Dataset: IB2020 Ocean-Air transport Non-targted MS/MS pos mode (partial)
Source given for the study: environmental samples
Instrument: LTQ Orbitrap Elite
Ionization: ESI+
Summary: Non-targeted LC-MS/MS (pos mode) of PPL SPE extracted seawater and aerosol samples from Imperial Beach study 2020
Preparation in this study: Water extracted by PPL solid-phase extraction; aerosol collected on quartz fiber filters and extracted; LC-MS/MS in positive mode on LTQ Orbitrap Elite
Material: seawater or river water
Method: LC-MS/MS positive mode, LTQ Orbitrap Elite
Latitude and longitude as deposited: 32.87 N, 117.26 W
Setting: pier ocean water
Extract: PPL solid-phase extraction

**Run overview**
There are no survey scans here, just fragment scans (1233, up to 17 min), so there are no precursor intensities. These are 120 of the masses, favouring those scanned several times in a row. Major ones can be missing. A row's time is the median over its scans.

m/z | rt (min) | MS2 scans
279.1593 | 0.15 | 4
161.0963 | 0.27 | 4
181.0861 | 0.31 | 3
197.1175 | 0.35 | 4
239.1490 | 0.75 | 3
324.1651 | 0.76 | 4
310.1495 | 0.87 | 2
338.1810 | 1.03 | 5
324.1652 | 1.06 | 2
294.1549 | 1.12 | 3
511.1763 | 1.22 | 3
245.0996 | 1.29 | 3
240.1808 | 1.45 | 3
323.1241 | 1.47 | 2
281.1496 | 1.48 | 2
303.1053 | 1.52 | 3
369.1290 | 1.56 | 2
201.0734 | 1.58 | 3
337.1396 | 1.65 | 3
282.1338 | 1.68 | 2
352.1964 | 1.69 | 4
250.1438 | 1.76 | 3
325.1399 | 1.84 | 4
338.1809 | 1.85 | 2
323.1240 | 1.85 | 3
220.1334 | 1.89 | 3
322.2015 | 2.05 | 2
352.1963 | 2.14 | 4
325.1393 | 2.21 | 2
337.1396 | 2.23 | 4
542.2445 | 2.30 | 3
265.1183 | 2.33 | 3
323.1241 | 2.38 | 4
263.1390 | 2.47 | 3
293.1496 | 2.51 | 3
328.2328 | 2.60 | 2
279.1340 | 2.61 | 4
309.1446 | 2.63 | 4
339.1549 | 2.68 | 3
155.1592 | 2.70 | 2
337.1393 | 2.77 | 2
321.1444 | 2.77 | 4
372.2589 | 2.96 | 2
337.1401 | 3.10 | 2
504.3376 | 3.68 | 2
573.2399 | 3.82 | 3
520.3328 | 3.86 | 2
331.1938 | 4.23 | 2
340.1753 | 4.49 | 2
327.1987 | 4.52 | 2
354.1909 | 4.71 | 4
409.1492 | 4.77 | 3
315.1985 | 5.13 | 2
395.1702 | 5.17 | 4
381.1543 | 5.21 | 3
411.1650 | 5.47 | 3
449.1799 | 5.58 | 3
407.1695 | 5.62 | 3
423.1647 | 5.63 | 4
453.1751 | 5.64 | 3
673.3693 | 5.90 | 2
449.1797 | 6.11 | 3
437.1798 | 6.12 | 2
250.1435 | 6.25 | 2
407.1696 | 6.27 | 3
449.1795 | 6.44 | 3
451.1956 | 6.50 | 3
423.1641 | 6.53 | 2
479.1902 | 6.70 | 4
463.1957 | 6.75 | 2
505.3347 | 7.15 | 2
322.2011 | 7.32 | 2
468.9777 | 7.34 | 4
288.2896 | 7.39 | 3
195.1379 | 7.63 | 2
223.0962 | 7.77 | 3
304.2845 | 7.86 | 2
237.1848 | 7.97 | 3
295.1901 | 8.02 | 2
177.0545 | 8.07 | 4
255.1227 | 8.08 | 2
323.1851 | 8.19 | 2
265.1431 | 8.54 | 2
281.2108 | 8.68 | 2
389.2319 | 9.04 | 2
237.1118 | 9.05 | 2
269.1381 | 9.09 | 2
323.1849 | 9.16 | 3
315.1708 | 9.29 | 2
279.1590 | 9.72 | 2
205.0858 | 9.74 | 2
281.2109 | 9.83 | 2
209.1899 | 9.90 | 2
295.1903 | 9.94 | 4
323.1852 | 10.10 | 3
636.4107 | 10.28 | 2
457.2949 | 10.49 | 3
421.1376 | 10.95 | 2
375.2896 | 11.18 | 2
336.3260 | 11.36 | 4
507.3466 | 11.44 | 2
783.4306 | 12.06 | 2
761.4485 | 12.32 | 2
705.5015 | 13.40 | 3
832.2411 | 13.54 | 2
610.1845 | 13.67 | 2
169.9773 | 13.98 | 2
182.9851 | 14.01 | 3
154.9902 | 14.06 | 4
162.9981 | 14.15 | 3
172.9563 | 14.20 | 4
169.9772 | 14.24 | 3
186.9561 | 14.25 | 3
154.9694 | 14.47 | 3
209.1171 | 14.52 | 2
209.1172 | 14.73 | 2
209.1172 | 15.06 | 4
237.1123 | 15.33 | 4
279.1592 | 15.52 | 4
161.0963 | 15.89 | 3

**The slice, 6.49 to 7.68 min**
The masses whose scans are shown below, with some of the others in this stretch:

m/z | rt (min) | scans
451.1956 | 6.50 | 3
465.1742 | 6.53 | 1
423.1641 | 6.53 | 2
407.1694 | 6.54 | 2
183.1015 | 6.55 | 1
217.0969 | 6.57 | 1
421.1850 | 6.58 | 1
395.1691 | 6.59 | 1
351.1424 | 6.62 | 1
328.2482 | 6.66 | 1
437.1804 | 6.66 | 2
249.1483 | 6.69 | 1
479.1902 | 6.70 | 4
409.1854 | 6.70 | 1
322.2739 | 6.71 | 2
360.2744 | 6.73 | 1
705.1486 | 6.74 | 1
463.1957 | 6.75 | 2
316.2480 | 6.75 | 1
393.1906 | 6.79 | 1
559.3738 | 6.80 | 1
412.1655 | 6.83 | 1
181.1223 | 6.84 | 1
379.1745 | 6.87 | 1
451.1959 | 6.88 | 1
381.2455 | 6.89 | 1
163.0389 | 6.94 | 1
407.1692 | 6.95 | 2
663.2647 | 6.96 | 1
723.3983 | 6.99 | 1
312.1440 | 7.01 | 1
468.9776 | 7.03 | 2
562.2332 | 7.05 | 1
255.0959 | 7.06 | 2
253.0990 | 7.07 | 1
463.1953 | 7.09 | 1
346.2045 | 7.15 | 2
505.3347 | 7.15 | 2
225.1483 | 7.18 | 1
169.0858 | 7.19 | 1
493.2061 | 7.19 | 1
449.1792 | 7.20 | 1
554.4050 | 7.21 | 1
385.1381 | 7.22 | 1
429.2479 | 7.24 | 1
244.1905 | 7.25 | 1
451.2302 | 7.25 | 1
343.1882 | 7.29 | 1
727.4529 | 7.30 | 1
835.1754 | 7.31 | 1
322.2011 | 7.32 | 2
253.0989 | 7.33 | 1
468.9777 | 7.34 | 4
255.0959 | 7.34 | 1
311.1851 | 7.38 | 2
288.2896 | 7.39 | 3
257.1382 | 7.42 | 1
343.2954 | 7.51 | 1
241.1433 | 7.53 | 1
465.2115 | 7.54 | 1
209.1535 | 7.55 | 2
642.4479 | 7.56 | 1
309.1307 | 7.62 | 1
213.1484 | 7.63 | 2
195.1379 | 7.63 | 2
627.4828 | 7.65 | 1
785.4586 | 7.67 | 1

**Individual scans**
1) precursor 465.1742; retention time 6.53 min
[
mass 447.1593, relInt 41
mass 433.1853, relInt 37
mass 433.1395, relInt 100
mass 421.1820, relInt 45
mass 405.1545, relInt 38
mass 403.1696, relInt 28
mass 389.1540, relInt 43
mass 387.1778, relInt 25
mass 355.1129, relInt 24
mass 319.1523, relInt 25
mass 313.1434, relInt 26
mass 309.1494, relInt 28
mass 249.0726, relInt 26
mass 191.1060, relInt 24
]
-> Losses from the precursor: CO2 to 421.1820.

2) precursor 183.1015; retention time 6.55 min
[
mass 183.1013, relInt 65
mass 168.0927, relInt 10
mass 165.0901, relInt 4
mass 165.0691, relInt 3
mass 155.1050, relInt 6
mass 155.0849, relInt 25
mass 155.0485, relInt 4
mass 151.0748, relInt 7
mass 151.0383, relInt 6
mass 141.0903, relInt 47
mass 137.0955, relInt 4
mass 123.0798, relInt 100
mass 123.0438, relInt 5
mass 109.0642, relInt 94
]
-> Composition C10H15O3+; not identified further.
Assigned peaks:
- 109.0642 C7H9O+
- 123.0438 C7H7O2+
- 123.0798 C8H11O+
- 141.0903 C8H13O2+
- 151.0748 C9H11O2+
- 165.0901 C10H13O2+
- 183.1013 precursor

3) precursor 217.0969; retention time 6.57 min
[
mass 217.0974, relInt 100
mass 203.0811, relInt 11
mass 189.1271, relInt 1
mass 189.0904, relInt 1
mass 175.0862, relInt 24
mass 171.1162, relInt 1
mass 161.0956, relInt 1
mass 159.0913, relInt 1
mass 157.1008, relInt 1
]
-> Likely formula C12H12N2O2 ([M+H]+, ion C12H13N2O2+). Likely class: Diazanaphthalenes.
Assigned peaks:
- 175.0862 C10H11N2O+
- 203.0811 C11H11N2O2+
- 217.0974 precursor

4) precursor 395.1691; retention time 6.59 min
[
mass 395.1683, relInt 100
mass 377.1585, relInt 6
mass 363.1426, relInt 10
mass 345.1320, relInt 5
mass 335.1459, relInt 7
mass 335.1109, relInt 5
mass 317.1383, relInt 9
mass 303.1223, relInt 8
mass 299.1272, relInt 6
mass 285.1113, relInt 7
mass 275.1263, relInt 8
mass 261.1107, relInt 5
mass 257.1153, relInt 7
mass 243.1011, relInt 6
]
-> Likely formula C20H26O8 ([M+H]+, ion C20H27O8+).
Assigned peaks:
- 243.1011 C15H15O3+
- 257.1153 C16H17O3+
- 261.1107 C15H17O4+
- 275.1263 C16H19O4+
- 285.1113 C17H17O4+
- 299.1272 C18H19O4+
- 303.1223 C17H19O5+
- 335.1109 C17H19O7+
- 345.1320 C19H21O6+
- 363.1426 C19H23O7+
- 377.1585 C20H25O7+
- 395.1683 precursor

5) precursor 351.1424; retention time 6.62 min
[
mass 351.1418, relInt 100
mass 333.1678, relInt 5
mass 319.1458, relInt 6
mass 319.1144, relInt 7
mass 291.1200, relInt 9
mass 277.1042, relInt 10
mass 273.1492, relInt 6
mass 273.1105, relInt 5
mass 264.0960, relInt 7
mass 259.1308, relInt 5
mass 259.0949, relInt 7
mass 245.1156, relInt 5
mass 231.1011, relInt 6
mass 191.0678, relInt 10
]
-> Losses from the precursor: CH4O to 319.1144, C2H4O2 to 291.1200.

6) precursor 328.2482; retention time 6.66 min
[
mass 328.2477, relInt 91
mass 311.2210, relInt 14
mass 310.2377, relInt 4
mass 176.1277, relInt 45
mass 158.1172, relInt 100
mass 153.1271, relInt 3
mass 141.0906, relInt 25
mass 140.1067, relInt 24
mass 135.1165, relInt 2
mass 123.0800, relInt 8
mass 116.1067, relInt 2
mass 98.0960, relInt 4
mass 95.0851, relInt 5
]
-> [M+H]+ of C18H33NO4; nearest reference CC(C)CC1NC(=O)CCCCCCCC(C)OC(=O)CC1O, or a close isomer.
Assigned peaks:
- 116.1067 C6H14NO+
- 123.0800 C8H11O+
- 135.1165 C10H15+
- 140.1067 C8H14NO+
- 158.1172 C8H16NO2+
- 176.1277 C8H18NO3+
- 328.2477 precursor

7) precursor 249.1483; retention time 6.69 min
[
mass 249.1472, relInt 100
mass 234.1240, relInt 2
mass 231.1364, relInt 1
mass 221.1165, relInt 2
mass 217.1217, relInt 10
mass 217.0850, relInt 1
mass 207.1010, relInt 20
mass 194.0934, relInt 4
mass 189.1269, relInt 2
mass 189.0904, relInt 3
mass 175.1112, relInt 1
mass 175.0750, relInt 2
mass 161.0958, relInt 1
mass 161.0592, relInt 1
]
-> Composition C15H21O3+; not identified further.
Assigned peaks:
- 161.0592 C10H9O2+
- 161.0958 C11H13O+
- 175.0750 C11H11O2+
- 175.1112 C12H15O+
- 189.0904 C12H13O2+
- 189.1269 C13H17O+
- 194.0934 C11H14O3+•
- 207.1010 C12H15O3+
- 217.1217 C14H17O2+
- 221.1165 C13H17O3+
- 231.1364 C15H19O2+
- 249.1472 precursor

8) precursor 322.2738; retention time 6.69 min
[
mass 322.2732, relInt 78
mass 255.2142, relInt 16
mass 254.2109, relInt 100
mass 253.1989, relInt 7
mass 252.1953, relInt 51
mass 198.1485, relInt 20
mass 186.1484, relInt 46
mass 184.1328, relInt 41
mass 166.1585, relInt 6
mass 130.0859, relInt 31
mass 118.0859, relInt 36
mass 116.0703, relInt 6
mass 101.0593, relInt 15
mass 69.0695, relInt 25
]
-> Composition C20H36NO2+; not identified further.
Assigned peaks:
- 69.0695 C5H9+
- 101.0593 C5H9O2+
- 116.0703 C5H10NO2+
- 118.0859 C5H12NO2+
- 130.0859 C6H12NO2+
- 166.1585 C11H20N+
- 184.1328 C10H18NO2+
- 186.1484 C10H20NO2+
- 198.1485 C11H20NO2+
- 252.1953 C15H26NO2+
- 254.2109 C15H28NO2+
- 322.2732 precursor

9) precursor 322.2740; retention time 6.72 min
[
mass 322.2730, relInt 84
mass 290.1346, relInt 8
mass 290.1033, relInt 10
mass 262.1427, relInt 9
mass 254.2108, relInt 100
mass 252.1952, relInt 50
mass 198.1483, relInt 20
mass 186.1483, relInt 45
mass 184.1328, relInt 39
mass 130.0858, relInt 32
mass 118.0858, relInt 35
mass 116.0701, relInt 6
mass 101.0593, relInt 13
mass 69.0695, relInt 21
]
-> Composition C20H36NO2+; not identified further.
Assigned peaks:
- 69.0695 C5H9+
- 101.0593 C5H9O2+
- 116.0701 C5H10NO2+
- 118.0858 C5H12NO2+
- 130.0858 C6H12NO2+
- 184.1328 C10H18NO2+
- 186.1483 C10H20NO2+
- 198.1483 C11H20NO2+
- 252.1952 C15H26NO2+
- 254.2108 C15H28NO2+
- 322.2730 precursor

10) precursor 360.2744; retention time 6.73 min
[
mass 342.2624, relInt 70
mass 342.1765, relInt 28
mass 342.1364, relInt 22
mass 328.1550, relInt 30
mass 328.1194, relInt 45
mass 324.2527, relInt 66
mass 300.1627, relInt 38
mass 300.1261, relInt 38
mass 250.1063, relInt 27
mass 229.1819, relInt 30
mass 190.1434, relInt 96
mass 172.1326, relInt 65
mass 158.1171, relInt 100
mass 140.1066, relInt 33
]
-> Likely formula C19H37NO5 ([M+H]+, ion C19H38NO5+).
Assigned peaks:
- 140.1066 C8H14NO+
- 158.1171 C8H16NO2+
- 172.1326 C9H18NO2+
- 190.1434 C9H20NO3+
- 229.1819 C16H23N+•
- 324.2527 C19H34NO3+
- 342.2624 C19H36NO4+

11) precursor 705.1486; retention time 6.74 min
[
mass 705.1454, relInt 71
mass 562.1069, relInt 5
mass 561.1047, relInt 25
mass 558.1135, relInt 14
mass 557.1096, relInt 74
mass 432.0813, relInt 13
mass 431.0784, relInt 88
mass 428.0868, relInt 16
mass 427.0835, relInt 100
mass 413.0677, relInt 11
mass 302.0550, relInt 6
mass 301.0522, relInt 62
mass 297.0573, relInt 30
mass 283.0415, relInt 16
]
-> Tentative composition C26H34NaO21+.
Assigned peaks:
- 283.0415 C10H12NaO8+
- 297.0573 C11H14NaO8+
- 301.0522 C10H14NaO9+
- 413.0677 C15H18NaO12+
- 427.0835 C16H20NaO12+
- 431.0784 C15H20NaO13+
- 557.1096 C21H26NaO16+
- 561.1047 C20H26NaO17+
- 705.1454 precursor

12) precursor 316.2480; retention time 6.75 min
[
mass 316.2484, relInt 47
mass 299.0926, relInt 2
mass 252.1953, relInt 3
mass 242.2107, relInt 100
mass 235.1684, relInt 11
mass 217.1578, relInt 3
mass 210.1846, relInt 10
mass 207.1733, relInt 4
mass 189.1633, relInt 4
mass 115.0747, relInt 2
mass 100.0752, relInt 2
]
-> Composition C17H34NO4+; not identified further.
Assigned peaks:
- 189.1633 C14H21+
- 210.1846 C13H24NO+
- 235.1684 C15H23O2+
- 242.2107 C14H28NO2+
- 316.2484 precursor

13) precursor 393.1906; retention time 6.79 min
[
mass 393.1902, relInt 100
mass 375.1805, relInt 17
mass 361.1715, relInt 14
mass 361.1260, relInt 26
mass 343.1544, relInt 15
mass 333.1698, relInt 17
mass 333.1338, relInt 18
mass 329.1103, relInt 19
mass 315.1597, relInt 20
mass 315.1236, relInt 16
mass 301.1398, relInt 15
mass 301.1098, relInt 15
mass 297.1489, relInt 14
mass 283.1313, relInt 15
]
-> Tentative composition C21H29O7+. This scan alone may not settle the call.

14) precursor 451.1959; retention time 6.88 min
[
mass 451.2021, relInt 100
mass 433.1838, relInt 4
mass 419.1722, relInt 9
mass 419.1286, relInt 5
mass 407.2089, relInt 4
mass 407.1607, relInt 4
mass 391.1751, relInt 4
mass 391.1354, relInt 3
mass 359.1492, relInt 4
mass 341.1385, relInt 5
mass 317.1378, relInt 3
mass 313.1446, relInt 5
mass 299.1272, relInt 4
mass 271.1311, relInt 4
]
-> Losses from the precursor: H2O to 433.1838, C6H12O6 to 271.1311.

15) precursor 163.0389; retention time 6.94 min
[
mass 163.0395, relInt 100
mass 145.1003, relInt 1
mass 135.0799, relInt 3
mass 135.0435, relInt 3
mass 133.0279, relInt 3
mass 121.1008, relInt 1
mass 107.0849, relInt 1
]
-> Tentative composition C9H7O3+.

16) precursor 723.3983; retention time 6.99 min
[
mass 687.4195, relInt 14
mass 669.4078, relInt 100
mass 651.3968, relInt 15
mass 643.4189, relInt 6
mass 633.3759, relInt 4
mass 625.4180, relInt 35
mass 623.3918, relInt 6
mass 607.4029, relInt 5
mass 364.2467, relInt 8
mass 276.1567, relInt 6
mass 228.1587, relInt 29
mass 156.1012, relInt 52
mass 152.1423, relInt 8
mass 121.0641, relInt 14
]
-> Losses from the precursor: HCl to 687.4195, H3PO4 to 625.4180. By mass alone: 156.1012 C8H14NO2+, 121.0641 C8H9O+.

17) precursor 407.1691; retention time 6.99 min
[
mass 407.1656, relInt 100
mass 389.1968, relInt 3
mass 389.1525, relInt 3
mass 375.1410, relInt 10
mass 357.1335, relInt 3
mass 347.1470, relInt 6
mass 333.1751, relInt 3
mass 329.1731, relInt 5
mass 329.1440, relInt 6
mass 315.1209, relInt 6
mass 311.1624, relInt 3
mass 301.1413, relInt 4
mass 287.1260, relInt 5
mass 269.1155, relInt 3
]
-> Losses from the precursor: CH4O to 375.1410, C2H4O2 to 347.1470.

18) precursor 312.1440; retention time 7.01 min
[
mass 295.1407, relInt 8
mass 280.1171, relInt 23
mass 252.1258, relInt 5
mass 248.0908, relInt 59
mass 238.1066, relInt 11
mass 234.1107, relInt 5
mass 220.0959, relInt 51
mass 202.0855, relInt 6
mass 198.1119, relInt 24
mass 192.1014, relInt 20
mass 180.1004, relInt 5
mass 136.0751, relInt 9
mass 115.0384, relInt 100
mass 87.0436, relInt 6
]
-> Likely formula C15H21NO6 ([M+H]+, ion C15H22NO6+).
Assigned peaks:
- 87.0436 C4H7O2+
- 115.0384 C5H7O3+
- 136.0751 C8H10NO+
- 180.1004 C10H14NO2+
- 192.1014 C11H14NO2+
- 198.1119 C10H16NO3+
- 202.0855 C12H12NO2+
- 220.0959 C12H14NO3+
- 234.1107 C13H16NO3+
- 238.1066 C12H16NO4+
- 248.0908 C13H14NO4+
- 280.1171 C14H18NO5+

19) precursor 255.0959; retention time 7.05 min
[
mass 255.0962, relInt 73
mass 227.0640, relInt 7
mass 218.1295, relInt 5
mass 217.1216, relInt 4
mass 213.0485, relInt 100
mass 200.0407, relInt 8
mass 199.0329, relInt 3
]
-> Probably not a sample metabolite as such: calcium adduct ion, CaC11H21NOS+.

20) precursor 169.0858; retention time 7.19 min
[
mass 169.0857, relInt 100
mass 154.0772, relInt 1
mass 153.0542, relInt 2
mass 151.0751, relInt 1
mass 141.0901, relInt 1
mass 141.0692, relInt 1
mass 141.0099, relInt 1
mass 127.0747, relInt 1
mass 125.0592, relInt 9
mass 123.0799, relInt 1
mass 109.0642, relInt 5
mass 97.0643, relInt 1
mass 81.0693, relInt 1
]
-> Composition C9H13O3+; not identified further.
Assigned peaks:
- 81.0693 C6H9+
- 97.0643 C6H9O+
- 109.0642 C7H9O+
- 123.0799 C8H11O+
- 125.0592 C7H9O2+
- 127.0747 C7H11O2+
- 141.0901 C8H13O2+
- 151.0751 C9H11O2+
- 153.0542 C8H9O3+
- 169.0857 precursor

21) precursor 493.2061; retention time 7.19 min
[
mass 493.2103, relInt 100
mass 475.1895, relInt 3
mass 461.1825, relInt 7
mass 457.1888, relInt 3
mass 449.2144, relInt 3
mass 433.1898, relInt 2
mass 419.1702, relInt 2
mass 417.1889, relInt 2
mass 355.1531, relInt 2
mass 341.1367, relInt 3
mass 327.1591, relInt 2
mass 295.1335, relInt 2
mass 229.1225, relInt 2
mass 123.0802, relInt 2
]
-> Losses from the precursor: CO2 to 449.2144. By mass alone: 123.0802 C8H11O+.

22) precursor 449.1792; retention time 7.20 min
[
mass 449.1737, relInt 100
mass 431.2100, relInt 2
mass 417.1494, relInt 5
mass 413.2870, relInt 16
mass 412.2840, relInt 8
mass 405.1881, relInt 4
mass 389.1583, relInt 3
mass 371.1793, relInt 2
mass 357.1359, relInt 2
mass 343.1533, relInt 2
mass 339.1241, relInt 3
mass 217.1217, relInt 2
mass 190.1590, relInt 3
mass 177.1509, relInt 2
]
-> Losses from the precursor: CO2 to 405.1881.

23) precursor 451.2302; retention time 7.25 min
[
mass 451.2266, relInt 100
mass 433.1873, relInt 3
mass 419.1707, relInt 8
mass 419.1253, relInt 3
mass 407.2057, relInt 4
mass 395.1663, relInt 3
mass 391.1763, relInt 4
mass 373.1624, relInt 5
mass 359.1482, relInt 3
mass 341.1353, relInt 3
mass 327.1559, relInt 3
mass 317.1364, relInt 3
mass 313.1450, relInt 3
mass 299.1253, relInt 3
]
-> Losses from the precursor: C4H8 to 395.1663.

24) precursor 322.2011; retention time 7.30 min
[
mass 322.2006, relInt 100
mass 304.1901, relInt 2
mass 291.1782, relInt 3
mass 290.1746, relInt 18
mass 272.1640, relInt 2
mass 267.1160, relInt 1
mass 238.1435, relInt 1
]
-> Likely formula C18H27NO4 ([M+H]+, ion C18H28NO4+).
Possible structures for C18H27NO4 [M+H]+ (probability):
- CCCC(=C1C(=O)CC(C)(C)C(C(=O)OC)C1=O)N1CCCC1 (33%)
- CCCC(=O)C1=C(N2CCCC2)CC(C)(C)C(C(=O)OC)C1=O (8%)
- something else (59%)
Assigned peaks:
- 238.1435 C13H20NO3+
- 272.1640 C17H22NO2+
- 290.1746 C17H24NO3+
- 304.1901 C18H26NO3+
- 322.2006 precursor

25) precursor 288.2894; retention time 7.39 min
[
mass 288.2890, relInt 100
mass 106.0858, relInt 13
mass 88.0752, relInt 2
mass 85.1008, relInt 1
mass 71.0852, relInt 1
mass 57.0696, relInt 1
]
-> Composition C17H38NO2+; not identified further.
Assigned peaks:
- 57.0696 C4H9+
- 71.0852 C5H11+
- 85.1008 C6H13+
- 288.2890 precursor

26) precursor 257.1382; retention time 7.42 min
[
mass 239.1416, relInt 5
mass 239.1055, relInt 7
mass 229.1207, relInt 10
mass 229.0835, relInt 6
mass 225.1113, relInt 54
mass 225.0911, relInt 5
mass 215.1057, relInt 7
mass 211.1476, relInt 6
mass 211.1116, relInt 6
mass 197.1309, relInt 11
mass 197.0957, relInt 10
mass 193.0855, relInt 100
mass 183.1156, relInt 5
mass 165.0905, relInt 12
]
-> Likely formula C13H20O5 ([M+H]+, ion C13H21O5+).
Assigned peaks:
- 165.0905 C10H13O2+
- 193.0855 C11H13O3+
- 225.1113 C12H17O4+

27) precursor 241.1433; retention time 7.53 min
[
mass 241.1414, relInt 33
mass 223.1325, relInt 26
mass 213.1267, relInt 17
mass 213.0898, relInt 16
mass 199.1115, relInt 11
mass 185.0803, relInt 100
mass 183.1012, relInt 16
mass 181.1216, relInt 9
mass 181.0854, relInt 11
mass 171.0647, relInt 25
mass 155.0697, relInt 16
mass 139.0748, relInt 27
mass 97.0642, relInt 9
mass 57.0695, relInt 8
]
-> Likely formula C13H20O4 ([M+H]+, ion C13H21O4+).
Assigned peaks:
- 57.0695 C4H9+
- 97.0642 C6H9O+
- 139.0748 C8H11O2+
- 155.0697 C8H11O3+
- 171.0647 C8H11O4+
- 181.0854 C10H13O3+
- 181.1216 C11H17O2+
- 183.1012 C10H15O3+
- 185.0803 C9H13O4+
- 223.1325 C13H19O3+
- 241.1414 precursor

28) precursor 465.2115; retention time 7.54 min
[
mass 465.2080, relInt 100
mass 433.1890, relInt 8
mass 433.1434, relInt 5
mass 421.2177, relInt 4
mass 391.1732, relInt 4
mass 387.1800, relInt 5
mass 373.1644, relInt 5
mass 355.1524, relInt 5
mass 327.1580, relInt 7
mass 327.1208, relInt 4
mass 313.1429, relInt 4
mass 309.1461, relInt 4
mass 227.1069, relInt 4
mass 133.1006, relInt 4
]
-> Tentative composition C24H33O9+.
Assigned peaks:
- 133.1006 C10H13+
- 313.1429 C19H21O4+
- 327.1580 C20H23O4+
- 355.1524 C21H23O5+
- 391.1732 C21H27O7+
- 465.2080 precursor

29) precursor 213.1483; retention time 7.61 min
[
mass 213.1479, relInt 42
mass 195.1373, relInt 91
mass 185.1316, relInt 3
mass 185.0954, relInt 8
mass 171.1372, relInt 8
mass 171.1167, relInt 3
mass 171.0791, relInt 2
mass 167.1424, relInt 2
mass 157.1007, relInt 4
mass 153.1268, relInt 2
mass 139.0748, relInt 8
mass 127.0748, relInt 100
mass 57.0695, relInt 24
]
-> Composition C12H21O3+; not identified further.
Assigned peaks:
- 57.0695 C4H9+
- 127.0748 C7H11O2+
- 139.0748 C8H11O2+
- 171.1372 C10H19O2+
- 195.1373 C12H19O2+
- 213.1479 precursor

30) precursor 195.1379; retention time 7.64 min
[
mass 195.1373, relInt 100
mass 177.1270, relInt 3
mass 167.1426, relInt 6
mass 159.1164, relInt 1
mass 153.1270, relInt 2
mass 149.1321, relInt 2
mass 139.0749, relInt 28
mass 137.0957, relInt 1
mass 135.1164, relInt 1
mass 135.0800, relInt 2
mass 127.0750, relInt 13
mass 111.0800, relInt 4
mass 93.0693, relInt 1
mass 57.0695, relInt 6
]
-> Composition C12H19O2+; not identified further.
Assigned peaks:
- 57.0695 C4H9+
- 93.0693 C7H9+
- 111.0800 C7H11O+
- 127.0750 C7H11O2+
- 135.0800 C9H11O+
- 135.1164 C10H15+
- 139.0749 C8H11O2+
- 149.1321 C11H17+
- 153.1270 C10H17O+
- 159.1164 C12H15+
- 167.1426 C11H19O+
- 177.1270 C12H17O+
- 195.1373 precursor

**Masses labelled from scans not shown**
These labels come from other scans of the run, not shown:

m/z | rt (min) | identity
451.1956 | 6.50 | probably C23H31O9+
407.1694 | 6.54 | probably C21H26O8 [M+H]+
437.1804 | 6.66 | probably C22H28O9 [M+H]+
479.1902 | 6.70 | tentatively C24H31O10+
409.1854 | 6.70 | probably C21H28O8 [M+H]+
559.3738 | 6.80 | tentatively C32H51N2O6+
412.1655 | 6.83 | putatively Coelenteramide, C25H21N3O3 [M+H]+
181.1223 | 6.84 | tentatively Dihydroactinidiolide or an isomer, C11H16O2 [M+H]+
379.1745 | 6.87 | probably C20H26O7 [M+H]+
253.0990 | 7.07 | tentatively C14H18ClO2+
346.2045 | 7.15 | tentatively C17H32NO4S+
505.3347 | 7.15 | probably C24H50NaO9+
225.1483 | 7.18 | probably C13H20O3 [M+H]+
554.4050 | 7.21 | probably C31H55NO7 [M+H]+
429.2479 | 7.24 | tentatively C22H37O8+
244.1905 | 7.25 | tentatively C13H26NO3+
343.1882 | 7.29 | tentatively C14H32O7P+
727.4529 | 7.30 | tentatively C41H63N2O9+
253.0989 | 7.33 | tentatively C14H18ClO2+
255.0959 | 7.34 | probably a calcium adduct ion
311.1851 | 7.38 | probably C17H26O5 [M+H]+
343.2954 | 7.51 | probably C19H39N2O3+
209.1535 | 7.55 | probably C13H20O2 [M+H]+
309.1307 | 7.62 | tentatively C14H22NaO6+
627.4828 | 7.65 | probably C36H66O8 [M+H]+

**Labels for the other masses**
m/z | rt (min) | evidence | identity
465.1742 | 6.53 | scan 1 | unassigned
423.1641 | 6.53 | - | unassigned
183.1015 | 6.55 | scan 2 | C10H15O3+
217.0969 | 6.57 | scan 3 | probably C12H12N2O2 [M+H]+
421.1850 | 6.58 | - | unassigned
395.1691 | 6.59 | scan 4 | probably C20H26O8 [M+H]+
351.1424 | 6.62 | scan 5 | unassigned
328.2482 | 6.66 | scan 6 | tentatively CC(C)CC1NC(=O)CCCCCCCC(C)OC(=O)CC1O or an isomer, C18H33NO4 [M+H]+
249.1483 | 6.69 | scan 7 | C15H21O3+
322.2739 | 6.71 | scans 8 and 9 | C20H36NO2+
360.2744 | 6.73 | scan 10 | probably C19H37NO5 [M+H]+
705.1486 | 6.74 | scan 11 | tentatively C26H34NaO21+
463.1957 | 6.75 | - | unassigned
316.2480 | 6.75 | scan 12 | C17H34NO4+
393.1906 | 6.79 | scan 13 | tentatively C21H29O7+
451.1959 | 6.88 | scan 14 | unassigned
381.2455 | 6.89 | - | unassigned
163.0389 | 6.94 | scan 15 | tentatively C9H7O3+
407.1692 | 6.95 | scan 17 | unassigned
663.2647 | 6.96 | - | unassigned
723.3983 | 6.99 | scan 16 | unassigned
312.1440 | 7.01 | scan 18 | probably C15H21NO6 [M+H]+
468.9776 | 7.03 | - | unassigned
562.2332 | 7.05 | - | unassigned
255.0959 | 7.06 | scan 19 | probably a calcium adduct ion
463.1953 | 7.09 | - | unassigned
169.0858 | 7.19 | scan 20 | C9H13O3+
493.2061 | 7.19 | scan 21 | unassigned
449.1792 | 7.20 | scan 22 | unassigned
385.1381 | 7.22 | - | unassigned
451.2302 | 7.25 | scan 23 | unassigned
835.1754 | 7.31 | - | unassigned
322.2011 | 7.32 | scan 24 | probably C18H27NO4 [M+H]+
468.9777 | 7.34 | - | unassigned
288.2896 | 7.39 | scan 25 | C17H38NO2+
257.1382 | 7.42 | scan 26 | probably C13H20O5 [M+H]+
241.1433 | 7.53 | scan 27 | probably C13H20O4 [M+H]+
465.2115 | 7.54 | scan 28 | tentatively C24H33O9+
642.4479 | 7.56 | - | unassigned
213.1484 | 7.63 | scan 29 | C12H21O3+
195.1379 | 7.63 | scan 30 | C12H19O2+
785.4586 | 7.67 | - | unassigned